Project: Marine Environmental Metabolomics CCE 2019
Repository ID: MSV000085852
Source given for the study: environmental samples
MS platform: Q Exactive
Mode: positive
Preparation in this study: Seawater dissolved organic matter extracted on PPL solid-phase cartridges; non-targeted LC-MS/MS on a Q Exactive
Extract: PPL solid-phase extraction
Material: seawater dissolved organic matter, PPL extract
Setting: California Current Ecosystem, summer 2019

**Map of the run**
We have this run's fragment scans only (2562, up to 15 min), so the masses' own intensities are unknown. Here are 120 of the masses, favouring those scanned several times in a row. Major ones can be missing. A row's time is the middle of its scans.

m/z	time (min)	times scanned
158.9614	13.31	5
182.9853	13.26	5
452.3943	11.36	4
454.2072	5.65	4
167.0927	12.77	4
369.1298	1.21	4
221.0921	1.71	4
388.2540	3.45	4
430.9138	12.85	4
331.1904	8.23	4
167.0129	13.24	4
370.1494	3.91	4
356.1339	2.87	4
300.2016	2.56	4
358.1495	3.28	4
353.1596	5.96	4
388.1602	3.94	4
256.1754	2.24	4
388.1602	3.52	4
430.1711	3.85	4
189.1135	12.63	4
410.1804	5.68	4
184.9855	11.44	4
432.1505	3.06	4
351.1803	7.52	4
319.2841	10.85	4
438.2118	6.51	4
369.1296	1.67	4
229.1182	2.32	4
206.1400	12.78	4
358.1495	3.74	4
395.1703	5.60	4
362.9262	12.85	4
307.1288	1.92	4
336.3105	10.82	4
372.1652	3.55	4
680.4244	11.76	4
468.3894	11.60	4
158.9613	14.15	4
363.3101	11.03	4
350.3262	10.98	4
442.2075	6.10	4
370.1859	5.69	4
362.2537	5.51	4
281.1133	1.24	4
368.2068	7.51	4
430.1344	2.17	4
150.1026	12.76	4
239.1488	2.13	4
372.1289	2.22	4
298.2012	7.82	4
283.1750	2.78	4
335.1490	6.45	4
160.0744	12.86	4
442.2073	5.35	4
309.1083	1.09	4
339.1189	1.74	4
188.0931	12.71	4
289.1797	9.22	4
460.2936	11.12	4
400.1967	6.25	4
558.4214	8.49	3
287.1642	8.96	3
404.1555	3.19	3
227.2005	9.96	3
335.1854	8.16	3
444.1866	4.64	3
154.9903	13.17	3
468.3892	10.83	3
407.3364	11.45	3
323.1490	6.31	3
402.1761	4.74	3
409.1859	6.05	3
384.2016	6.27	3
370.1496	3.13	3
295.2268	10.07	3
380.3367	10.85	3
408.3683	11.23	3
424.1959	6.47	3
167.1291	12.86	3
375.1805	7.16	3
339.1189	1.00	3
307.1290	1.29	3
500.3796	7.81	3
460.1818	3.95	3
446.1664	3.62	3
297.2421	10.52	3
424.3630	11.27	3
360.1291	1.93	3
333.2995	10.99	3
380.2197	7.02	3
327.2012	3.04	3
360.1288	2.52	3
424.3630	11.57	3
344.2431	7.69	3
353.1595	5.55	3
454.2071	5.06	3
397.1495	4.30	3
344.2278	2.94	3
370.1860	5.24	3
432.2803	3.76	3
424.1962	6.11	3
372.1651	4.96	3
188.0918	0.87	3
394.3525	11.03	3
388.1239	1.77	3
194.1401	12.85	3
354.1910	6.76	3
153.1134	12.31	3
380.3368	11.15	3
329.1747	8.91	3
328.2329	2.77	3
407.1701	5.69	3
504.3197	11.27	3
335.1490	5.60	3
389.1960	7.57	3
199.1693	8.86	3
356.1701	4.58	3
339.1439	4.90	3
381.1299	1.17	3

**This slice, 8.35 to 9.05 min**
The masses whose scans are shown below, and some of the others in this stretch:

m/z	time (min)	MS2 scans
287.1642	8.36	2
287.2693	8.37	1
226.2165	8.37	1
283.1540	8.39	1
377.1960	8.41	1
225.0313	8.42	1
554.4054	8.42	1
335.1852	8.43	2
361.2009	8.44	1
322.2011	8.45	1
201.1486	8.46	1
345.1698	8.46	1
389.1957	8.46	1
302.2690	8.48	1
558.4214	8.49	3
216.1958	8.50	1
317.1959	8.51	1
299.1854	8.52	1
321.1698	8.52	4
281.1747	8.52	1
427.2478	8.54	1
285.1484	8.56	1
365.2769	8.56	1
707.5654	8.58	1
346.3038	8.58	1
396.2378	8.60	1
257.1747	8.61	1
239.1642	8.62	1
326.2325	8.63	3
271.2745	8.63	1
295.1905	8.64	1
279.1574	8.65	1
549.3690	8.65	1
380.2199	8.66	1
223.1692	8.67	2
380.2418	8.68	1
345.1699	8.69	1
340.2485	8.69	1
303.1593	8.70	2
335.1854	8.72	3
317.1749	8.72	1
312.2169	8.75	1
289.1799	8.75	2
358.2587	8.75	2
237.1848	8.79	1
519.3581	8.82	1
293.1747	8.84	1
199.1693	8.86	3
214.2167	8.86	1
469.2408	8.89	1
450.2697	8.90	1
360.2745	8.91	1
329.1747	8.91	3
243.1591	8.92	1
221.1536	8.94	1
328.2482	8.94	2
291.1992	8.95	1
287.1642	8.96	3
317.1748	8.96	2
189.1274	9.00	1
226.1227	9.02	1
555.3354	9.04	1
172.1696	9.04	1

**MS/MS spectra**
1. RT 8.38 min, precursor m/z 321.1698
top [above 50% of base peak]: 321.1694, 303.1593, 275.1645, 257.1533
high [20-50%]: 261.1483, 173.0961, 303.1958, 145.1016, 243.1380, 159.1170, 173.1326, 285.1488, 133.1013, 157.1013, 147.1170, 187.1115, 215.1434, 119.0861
Ion C18H25O5+, likely [M+H]+ of C18H24O5; structure open.
Assigned peaks:
- 321.1694: precursor
- 303.1593: C18H23O4+
- 285.1488: C18H21O3+
- 275.1645: C17H23O3+
- 261.1483: C16H21O3+
- 257.1533: C17H21O2+
- 243.1380: C16H19O2+
- 215.1434: C15H19O+
- 187.1115: C13H15O+
- 173.1326: C13H17+
- 173.0961: C12H13O+
- 159.1170: C12H15+
- 157.1013: C12H13+
- 147.1170: C11H15+
- 133.1013: C10H13+
- 119.0861: C9H11+

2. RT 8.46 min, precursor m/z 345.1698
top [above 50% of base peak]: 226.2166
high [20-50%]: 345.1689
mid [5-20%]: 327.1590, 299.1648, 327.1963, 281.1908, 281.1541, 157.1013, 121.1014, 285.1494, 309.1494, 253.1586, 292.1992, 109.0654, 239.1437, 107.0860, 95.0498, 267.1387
Ion formula C20H25O5+; adduct and structure open. Much of the strong signal is not assigned to this ion.

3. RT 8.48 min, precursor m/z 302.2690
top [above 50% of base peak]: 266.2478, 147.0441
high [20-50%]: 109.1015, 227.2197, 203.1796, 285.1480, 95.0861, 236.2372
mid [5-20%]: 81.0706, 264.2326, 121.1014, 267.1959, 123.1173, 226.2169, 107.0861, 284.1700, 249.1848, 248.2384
Neutral losses: 2 H2O to 266.2478. Small ions: 95.0861 C7H11+.

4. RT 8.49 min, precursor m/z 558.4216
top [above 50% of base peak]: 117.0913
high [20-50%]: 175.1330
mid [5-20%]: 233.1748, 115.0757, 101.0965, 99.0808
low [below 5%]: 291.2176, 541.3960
Tentatively PPG (9), CC(O)COC(C)COC(C)COC(C)COC(C)COC(C)COC(C)COC(C)COC(C)CO (C27H56O10, [M+NH4]+). Class: Organooxygen compounds.
Assigned peaks:
- 541.3960: C27H57O10+
- 291.2176: C15H31O5+
- 233.1748: C12H25O4+
- 175.1330: C9H19O3+
- 117.0913: C6H13O2+
- 115.0757: C6H11O2+
- 101.0965: C6H13O+
- 99.0808: C6H11O+
Possible structures for C27H56O10 [M+NH4]+ (probability):
- PPG (9), CC(O)COC(C)COC(C)COC(C)COC(C)COC(C)COC(C)COC(C)COC(C)CO 0.67
- other 0.33

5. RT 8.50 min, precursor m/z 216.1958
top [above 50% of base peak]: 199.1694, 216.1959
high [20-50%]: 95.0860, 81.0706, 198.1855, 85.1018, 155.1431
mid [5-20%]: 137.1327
[M+H]+ of C12H25NO2; a weak lead is NAE 10:0, CCCCCCCCCC(=O)NCCO or something close to it. Class: Organonitrogen compounds.
Assigned peaks:
- 216.1959: precursor
- 199.1694: C12H23O2+
- 198.1855: C12H24NO+
- 155.1431: C10H19O+
- 137.1327: C10H17+
- 95.0860: C7H11+
- 85.1018: C6H13+
- 81.0706: C6H9+
Possible structures for C12H25NO2 [M+H]+ (probability):
- NAE 10:0, CCCCCCCCCC(=O)NCCO 0.39
- 2-aminoethyl decanoate, CCCCCCCCCC(=O)OCCN 0.07
- other 0.54

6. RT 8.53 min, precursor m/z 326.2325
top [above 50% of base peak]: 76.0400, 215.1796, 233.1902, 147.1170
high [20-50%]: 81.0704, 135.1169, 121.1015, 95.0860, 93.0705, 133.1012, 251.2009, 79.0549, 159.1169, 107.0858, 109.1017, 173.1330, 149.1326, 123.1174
A weak lead: FA 16:2;O amide of glycine, C18H31NO4, [M+H]+.
Assigned peaks:
- 251.2009: C16H27O2+
- 233.1902: C16H25O+
- 215.1796: C16H23+
- 173.1330: C13H17+
- 159.1169: C12H15+
- 149.1326: C11H17+
- 147.1170: C11H15+
- 135.1169: C10H15+
- 133.1012: C10H13+
- 123.1174: C9H15+
- 121.1015: C9H13+
- 109.1017: C8H13+
- 107.0858: C8H11+
- 95.0860: C7H11+
- 93.0705: C7H9+
- 81.0704: C6H9+
- 79.0549: C6H7+
- 76.0400: C2H6NO2+

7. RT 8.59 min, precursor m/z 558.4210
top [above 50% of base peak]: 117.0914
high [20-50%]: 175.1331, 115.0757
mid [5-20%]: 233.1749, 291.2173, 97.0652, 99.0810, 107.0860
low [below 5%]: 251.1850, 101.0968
Tentatively PPG (9), CC(O)COC(C)COC(C)COC(C)COC(C)COC(C)COC(C)COC(C)COC(C)CO (C27H56O10, [M+NH4]+). Class: Organooxygen compounds.
Assigned peaks:
- 291.2173: C15H31O5+
- 251.1850: C12H27O5+
- 233.1749: C12H25O4+
- 175.1331: C9H19O3+
- 117.0914: C6H13O2+
- 115.0757: C6H11O2+
- 107.0860: C8H11+
- 101.0968: C6H13O+
- 99.0810: C6H11O+
- 97.0652: C6H9O+
Possible structures for C27H56O10 [M+NH4]+ (probability):
- PPG (9), CC(O)COC(C)COC(C)COC(C)COC(C)COC(C)COC(C)COC(C)COC(C)CO 0.66
- other 0.34

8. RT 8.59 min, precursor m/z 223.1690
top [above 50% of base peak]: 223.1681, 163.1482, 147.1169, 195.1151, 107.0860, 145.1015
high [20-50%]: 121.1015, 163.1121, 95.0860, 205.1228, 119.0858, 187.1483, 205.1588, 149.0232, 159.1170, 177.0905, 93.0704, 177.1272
Neutral losses: H2O to 205.1588, 2 H2O to 187.1483, C2H6O to 177.1272, C2H4O2 to 163.1482. Small ions: 163.1482 C12H19+, 163.1121 C11H15O+, 147.1169 C11H15+, 121.1015 C9H13+, 119.0858 C9H11+, 107.0860 C8H11+, 95.0860 C7H11+, 93.0704 C7H9+.

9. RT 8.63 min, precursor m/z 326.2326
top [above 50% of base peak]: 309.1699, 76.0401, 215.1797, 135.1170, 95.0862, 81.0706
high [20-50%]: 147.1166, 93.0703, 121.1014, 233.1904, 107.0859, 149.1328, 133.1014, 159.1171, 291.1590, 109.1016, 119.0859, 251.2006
Ion formula C18H32NO4+; adduct and structure open. Class: Carboxylic acids and derivatives.
Assigned peaks:
- 251.2006: C16H27O2+
- 233.1904: C16H25O+
- 215.1797: C16H23+
- 159.1171: C12H15+
- 149.1328: C11H17+
- 147.1166: C11H15+
- 135.1170: C10H15+
- 133.1014: C10H13+
- 121.1014: C9H13+
- 119.0859: C9H11+
- 109.1016: C8H13+
- 107.0859: C8H11+
- 95.0862: C7H11+
- 93.0703: C7H9+
- 81.0706: C6H9+
- 76.0401: C2H6NO2+

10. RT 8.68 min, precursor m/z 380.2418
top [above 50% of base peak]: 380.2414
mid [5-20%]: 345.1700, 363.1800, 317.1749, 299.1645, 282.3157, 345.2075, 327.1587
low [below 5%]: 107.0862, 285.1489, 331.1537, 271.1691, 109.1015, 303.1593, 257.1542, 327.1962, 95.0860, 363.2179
Small ions: 109.1015 C8H13+, 107.0862 C8H11+, 95.0860 C7H11+.

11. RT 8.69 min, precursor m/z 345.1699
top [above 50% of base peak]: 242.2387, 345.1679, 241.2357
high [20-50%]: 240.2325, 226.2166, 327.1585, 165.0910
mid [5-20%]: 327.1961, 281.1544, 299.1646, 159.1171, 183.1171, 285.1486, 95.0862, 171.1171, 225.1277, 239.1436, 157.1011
Neutral losses: CH2O2 to 299.1646, C2H4O2 to 285.1486, CH2O2 + H2O to 281.1544, C6H10O5 to 183.1171. Small ions: 171.1171 C13H15+, 159.1171 C12H15+, 157.1011 C12H13+, 95.0862 C7H11+.

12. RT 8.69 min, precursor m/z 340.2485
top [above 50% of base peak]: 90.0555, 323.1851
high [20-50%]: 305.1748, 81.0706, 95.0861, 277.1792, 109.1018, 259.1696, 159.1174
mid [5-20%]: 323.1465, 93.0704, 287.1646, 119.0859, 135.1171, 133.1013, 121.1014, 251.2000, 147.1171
Ion C19H34NO4+, likely [M+H]+ of C19H33NO4; structure open.
Assigned peaks:
- 259.1696: C17H23O2+
- 159.1174: C12H15+
- 147.1171: C11H15+
- 135.1171: C10H15+
- 133.1013: C10H13+
- 121.1014: C9H13+
- 119.0859: C9H11+
- 109.1018: C8H13+
- 95.0861: C7H11+
- 93.0704: C7H9+
- 90.0555: C3H8NO2+
- 81.0706: C6H9+

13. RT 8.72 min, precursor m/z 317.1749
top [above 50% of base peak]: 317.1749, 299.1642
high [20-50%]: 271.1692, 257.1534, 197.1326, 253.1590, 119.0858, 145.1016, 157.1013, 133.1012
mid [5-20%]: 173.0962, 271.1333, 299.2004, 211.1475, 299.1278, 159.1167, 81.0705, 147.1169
Ion C19H25O4+, likely [M+H]+ of C19H24O4; structure open.
Assigned peaks:
- 317.1749: precursor
- 299.1642: C19H23O3+
- 271.1692: C18H23O2+
- 271.1333: C17H19O3+
- 257.1534: C17H21O2+
- 253.1590: C18H21O+
- 197.1326: C15H17+
- 173.0962: C12H13O+
- 159.1167: C12H15+
- 157.1013: C12H13+
- 147.1169: C11H15+
- 133.1012: C10H13+
- 119.0858: C9H11+
- 81.0705: C6H9+

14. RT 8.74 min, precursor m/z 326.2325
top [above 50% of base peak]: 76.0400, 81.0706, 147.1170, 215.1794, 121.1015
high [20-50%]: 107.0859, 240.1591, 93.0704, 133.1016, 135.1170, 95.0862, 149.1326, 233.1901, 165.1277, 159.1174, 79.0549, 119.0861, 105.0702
A weak lead: FA 16:2;O amide of glycine, C18H31NO4, [M+H]+.
Assigned peaks:
- 240.1591: C13H22NO3+
- 233.1901: C16H25O+
- 215.1794: C16H23+
- 165.1277: C11H17O+
- 159.1174: C12H15+
- 149.1326: C11H17+
- 147.1170: C11H15+
- 135.1170: C10H15+
- 133.1016: C10H13+
- 121.1015: C9H13+
- 119.0861: C9H11+
- 107.0859: C8H11+
- 105.0702: C8H9+
- 95.0862: C7H11+
- 93.0704: C7H9+
- 81.0706: C6H9+
- 79.0549: C6H7+
- 76.0400: C2H6NO2+

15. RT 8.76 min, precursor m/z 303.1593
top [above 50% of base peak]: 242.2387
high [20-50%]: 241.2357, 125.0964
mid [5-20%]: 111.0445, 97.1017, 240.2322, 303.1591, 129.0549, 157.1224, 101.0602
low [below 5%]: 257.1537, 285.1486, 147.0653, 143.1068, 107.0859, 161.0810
Ion formula C18H23O4+; adduct and structure open. This scan alone may not settle the call. Much of the strong signal is not assigned to this ion.

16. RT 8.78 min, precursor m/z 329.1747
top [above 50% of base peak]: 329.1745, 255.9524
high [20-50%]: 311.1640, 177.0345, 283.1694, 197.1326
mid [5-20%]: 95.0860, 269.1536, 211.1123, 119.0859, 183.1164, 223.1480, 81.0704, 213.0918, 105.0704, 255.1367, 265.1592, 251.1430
Ion formula C20H25O4+; adduct and structure open.
Assigned peaks:
- 329.1745: precursor
- 311.1640: C20H23O3+
- 283.1694: C19H23O2+
- 269.1536: C18H21O2+
- 265.1592: C19H21O+
- 251.1430: C18H19O+
- 223.1480: C17H19+
- 213.0918: C14H13O2+
- 211.1123: C15H15O+
- 197.1326: C15H17+
- 183.1164: C14H15+
- 119.0859: C9H11+
- 105.0704: C8H9+
- 95.0860: C7H11+
- 81.0704: C6H9+

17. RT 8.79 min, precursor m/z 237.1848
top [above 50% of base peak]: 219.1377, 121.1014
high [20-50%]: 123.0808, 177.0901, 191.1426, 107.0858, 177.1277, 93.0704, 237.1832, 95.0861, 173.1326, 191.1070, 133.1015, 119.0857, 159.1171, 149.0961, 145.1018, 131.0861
Ion C15H25O2+, likely [M+H]+ of C15H24O2; structure open.
Assigned peaks:
- 237.1832: precursor
- 191.1426: C13H19O+
- 177.1277: C12H17O+
- 173.1326: C13H17+
- 159.1171: C12H15+
- 149.0961: C10H13O+
- 133.1015: C10H13+
- 123.0808: C8H11O+
- 121.1014: C9H13+
- 119.0857: C9H11+
- 107.0858: C8H11+
- 95.0861: C7H11+
- 93.0704: C7H9+

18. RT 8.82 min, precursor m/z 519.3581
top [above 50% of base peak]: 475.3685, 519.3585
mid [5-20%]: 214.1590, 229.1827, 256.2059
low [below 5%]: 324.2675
Ion C33H47N2O3+, likely [M+H]+ of C33H46N2O3; structure open.
Assigned peaks:
- 519.3585: precursor
- 475.3685: C32H47N2O+
- 256.2059: C18H26N+
- 214.1590: C15H20N+

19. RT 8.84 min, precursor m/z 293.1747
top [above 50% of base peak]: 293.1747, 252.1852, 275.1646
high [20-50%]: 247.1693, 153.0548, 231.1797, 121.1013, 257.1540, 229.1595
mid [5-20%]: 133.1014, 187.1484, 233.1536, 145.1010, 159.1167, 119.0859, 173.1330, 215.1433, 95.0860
Ion formula C17H25O4+; adduct and structure open.
Assigned peaks:
- 293.1747: precursor
- 275.1646: C17H23O3+
- 257.1540: C17H21O2+
- 247.1693: C16H23O2+
- 233.1536: C15H21O2+
- 229.1595: C16H21O+
- 215.1433: C15H19O+
- 187.1484: C14H19+
- 173.1330: C13H17+
- 159.1167: C12H15+
- 153.0548: C8H9O3+
- 133.1014: C10H13+
- 121.1013: C9H13+
- 119.0859: C9H11+
- 95.0860: C7H11+

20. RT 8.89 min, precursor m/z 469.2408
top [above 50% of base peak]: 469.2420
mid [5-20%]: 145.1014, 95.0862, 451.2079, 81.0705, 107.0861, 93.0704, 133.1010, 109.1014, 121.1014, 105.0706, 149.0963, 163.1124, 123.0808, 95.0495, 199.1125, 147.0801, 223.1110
Tentative composition C22H38NaO9+. The call may need more than this one scan.
Assigned peaks:
- 469.2420: precursor
- 199.1125: C14H15O+
- 163.1124: C11H15O+
- 149.0963: C10H13O+
- 147.0801: C10H11O+
- 133.1010: C10H13+
- 123.0808: C8H11O+
- 121.1014: C9H13+
- 109.1014: C8H13+
- 107.0861: C8H11+
- 105.0706: C8H9+
- 95.0862: C7H11+
- 95.0495: C6H7O+
- 93.0704: C7H9+
- 81.0705: C6H9+

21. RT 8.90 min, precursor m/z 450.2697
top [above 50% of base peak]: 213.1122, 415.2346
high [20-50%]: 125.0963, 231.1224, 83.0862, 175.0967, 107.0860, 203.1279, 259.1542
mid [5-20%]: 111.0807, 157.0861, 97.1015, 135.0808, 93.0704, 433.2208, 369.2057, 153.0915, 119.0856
Ion C21H40NO9+, likely [M+NH4]+ of C21H36O9; structure open.
Assigned peaks:
- 415.2346: C21H35O8+
- 259.1542: C13H23O5+
- 231.1224: C11H19O5+
- 213.1122: C11H17O4+
- 203.1279: C10H19O4+
- 175.0967: C8H15O4+
- 157.0861: C8H13O3+
- 153.0915: C9H13O2+
- 135.0808: C9H11O+
- 125.0963: C8H13O+
- 119.0856: C9H11+
- 111.0807: C7H11O+
- 107.0860: C8H11+
- 97.1015: C7H13+
- 93.0704: C7H9+
- 83.0862: C6H11+

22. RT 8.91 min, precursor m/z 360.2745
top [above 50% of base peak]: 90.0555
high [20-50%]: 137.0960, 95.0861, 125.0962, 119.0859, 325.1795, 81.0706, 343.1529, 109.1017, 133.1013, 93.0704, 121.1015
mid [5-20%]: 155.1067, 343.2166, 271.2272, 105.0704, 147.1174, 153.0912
Tentative composition C19H38NO5+.
Assigned peaks:
- 271.2272: C16H31O3+
- 155.1067: C9H15O2+
- 153.0912: C9H13O2+
- 147.1174: C11H15+
- 137.0960: C9H13O+
- 133.1013: C10H13+
- 125.0962: C8H13O+
- 121.1015: C9H13+
- 119.0859: C9H11+
- 109.1017: C8H13+
- 105.0704: C8H9+
- 95.0861: C7H11+
- 93.0704: C7H9+
- 90.0555: C3H8NO2+
- 81.0706: C6H9+

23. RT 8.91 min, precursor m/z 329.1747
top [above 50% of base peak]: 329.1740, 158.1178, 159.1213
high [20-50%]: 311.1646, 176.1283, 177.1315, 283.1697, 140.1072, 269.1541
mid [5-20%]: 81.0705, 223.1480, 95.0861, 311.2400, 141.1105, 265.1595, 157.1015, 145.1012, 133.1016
Ion formula C20H25O4+; adduct and structure open. This scan alone may not settle the call.
Assigned peaks:
- 329.1740: precursor
- 311.1646: C20H23O3+
- 283.1697: C19H23O2+
- 269.1541: C18H21O2+
- 265.1595: C19H21O+
- 223.1480: C17H19+
- 157.1015: C12H13+
- 133.1016: C10H13+
- 95.0861: C7H11+
- 81.0705: C6H9+

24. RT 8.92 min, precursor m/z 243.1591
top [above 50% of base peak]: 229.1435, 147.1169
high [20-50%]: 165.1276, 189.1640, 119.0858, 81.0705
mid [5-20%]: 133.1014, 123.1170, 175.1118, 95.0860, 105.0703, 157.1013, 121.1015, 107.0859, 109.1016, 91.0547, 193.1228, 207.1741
A weak lead: FA 12:2;O2 methyl ester, C13H22O4, [M+H]+.
Assigned peaks:
- 229.1435: C12H21O4+
- 193.1228: C12H17O2+
- 175.1118: C12H15O+
- 165.1276: C11H17O+
- 157.1013: C12H13+
- 147.1169: C11H15+
- 133.1014: C10H13+
- 123.1170: C9H15+
- 121.1015: C9H13+
- 119.0858: C9H11+
- 109.1016: C8H13+
- 107.0859: C8H11+
- 105.0703: C8H9+
- 95.0860: C7H11+
- 91.0547: C7H7+
- 81.0705: C6H9+

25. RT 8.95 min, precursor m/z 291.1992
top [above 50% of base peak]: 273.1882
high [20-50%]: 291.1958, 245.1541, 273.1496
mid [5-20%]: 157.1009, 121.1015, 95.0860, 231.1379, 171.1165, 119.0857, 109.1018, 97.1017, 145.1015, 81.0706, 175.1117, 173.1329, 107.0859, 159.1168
Neutral losses: H2O to 273.1882. Small ions: 97.1017 C7H13+. Tentative formulas, best first: C15H31O3S+, score 0.19.

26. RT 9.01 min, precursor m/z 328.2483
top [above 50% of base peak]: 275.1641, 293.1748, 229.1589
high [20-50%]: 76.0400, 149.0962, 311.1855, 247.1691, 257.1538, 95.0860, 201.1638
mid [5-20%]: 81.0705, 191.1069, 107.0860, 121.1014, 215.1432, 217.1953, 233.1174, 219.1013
Tentative composition C18H34NO4+.
Assigned peaks:
- 247.1691: C16H23O2+
- 229.1589: C16H21O+
- 217.1953: C16H25+
- 215.1432: C15H19O+
- 201.1638: C15H21+
- 149.0962: C10H13O+
- 121.1014: C9H13+
- 107.0860: C8H11+
- 95.0860: C7H11+
- 81.0705: C6H9+

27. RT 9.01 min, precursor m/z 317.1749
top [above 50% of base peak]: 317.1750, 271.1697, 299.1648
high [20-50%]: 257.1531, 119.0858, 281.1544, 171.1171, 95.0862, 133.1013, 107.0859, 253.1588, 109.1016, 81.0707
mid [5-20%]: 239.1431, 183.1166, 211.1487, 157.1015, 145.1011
Ion C19H25O4+, likely [M+H]+ of C19H24O4; structure open.
Assigned peaks:
- 317.1750: precursor
- 299.1648: C19H23O3+
- 281.1544: C19H21O2+
- 271.1697: C18H23O2+
- 253.1588: C18H21O+
- 239.1431: C17H19O+
- 211.1487: C16H19+
- 183.1166: C14H15+
- 171.1171: C13H15+
- 157.1015: C12H13+
- 133.1013: C10H13+
- 119.0858: C9H11+
- 109.1016: C8H13+
- 107.0859: C8H11+
- 95.0862: C7H11+
- 81.0707: C6H9+

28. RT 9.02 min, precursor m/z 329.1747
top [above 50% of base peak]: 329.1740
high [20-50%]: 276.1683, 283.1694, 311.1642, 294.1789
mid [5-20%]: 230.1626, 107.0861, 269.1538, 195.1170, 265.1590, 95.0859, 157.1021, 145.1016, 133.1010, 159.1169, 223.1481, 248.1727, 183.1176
Ion formula C20H25O4+; adduct and structure open.
Assigned peaks:
- 329.1740: precursor
- 311.1642: C20H23O3+
- 283.1694: C19H23O2+
- 269.1538: C18H21O2+
- 265.1590: C19H21O+
- 223.1481: C17H19+
- 195.1170: C15H15+
- 183.1176: C14H15+
- 159.1169: C12H15+
- 157.1021: C12H13+
- 133.1010: C10H13+
- 107.0861: C8H11+
- 95.0859: C7H11+

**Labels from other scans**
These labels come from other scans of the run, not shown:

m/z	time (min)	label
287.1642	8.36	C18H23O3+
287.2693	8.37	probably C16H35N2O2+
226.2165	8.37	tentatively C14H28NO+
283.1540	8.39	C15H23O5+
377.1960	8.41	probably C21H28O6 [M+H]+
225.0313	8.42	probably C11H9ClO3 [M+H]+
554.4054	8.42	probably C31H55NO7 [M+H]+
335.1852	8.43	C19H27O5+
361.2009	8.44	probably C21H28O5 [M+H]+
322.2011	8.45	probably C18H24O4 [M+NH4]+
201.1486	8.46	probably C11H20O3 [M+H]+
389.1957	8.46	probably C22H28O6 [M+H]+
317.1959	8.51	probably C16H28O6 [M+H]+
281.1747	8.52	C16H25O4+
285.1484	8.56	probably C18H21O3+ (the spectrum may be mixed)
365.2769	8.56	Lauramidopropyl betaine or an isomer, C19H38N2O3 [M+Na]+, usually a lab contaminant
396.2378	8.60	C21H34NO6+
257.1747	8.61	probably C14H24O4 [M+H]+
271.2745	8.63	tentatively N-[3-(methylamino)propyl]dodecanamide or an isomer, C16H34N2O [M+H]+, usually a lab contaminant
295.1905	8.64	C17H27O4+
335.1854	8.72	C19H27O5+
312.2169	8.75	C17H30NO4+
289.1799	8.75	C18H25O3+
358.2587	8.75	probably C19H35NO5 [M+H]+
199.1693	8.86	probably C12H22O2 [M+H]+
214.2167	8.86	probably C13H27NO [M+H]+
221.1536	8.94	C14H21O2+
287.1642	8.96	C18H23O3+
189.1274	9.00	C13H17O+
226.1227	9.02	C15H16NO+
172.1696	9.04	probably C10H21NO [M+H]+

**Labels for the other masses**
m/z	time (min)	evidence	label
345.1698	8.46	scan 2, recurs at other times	probably C20H25O5+ (the spectrum may be mixed) (perhaps background, or a peak's tail)
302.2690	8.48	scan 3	unknown
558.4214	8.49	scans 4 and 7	tentatively PPG (9), C27H56O10 [M+NH4]+, usually a lab contaminant
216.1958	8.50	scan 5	tentatively NAE 10:0 or an isomer, C12H25NO2 [M+H]+
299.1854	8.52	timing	probably [M+H-H2O]+ of the molecule that gives 317.1959 (C16H28O6)
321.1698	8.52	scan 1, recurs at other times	probably C18H24O5 [M+H]+ (perhaps background, or a peak's tail)
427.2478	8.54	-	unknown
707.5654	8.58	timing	probably [2M+Na]+ of the molecule that gives 365.2769 (Lauramidopropyl betaine or an isomer), usually a lab contaminant
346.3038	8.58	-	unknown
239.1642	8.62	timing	probably [M+H-H2O]+ of the molecule that gives 257.1747 (C14H24O4)
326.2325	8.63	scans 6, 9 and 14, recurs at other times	tentatively FA 16:2;O amide of glycine, C18H31NO4 [M+H]+ (perhaps background, or a peak's tail)
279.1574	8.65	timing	probably [M+Na]+ of the molecule that gives 257.1747 (C14H24O4)
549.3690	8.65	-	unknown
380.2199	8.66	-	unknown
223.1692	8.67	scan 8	unknown
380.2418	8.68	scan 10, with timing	probably [M+Na]+ of the molecule that gives 358.2587 (C19H35NO5)
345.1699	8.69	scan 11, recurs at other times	unknown (perhaps background, or a peak's tail)
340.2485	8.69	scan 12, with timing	probably [M+H-H2O]+ of the molecule that gives 358.2587 (C19H35NO5)
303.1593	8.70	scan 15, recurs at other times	probably C18H23O4+ (the spectrum may be mixed) (perhaps background, or a peak's tail)
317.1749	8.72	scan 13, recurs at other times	probably C19H24O4 [M+H]+ (perhaps background, or a peak's tail)
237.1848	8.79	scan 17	probably C15H24O2 [M+H]+
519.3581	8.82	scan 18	probably C33H46N2O3 [M+H]+
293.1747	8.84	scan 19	C17H25O4+
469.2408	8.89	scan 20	tentatively C22H38NaO9+
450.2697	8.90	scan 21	probably C21H36O9 [M+NH4]+
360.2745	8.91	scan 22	tentatively C19H38NO5+
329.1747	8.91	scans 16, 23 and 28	C20H25O4+
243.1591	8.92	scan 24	tentatively FA 12:2;O2 methyl ester, C13H22O4 [M+H]+
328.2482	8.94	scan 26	tentatively C18H34NO4+
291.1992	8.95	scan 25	unknown
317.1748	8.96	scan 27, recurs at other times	probably C19H24O4 [M+H]+ (perhaps background, or a peak's tail)
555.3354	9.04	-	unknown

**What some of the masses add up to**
- At 8.51 min, 2 masses probably come from one molecule, C16H28O6: 317.1959 [M+H]+ and 299.1854 [M+H-H2O]+.
- At 8.56 min, 2 masses probably come from one molecule, Lauramidopropyl betaine or an isomer (C19H38N2O3), usually a lab contaminant: 365.2769 [M+Na]+ and 707.5654 [2M+Na]+.
- At 8.61 min, 3 masses probably come from one molecule, C14H24O4: 257.1747 [M+H]+, 279.1574 [M+Na]+ and 239.1642 [M+H-H2O]+.
- At 8.75 min, 3 masses probably come from one molecule, C19H35NO5: 358.2587 [M+H]+, 380.2418 [M+Na]+ and 340.2485 [M+H-H2O]+.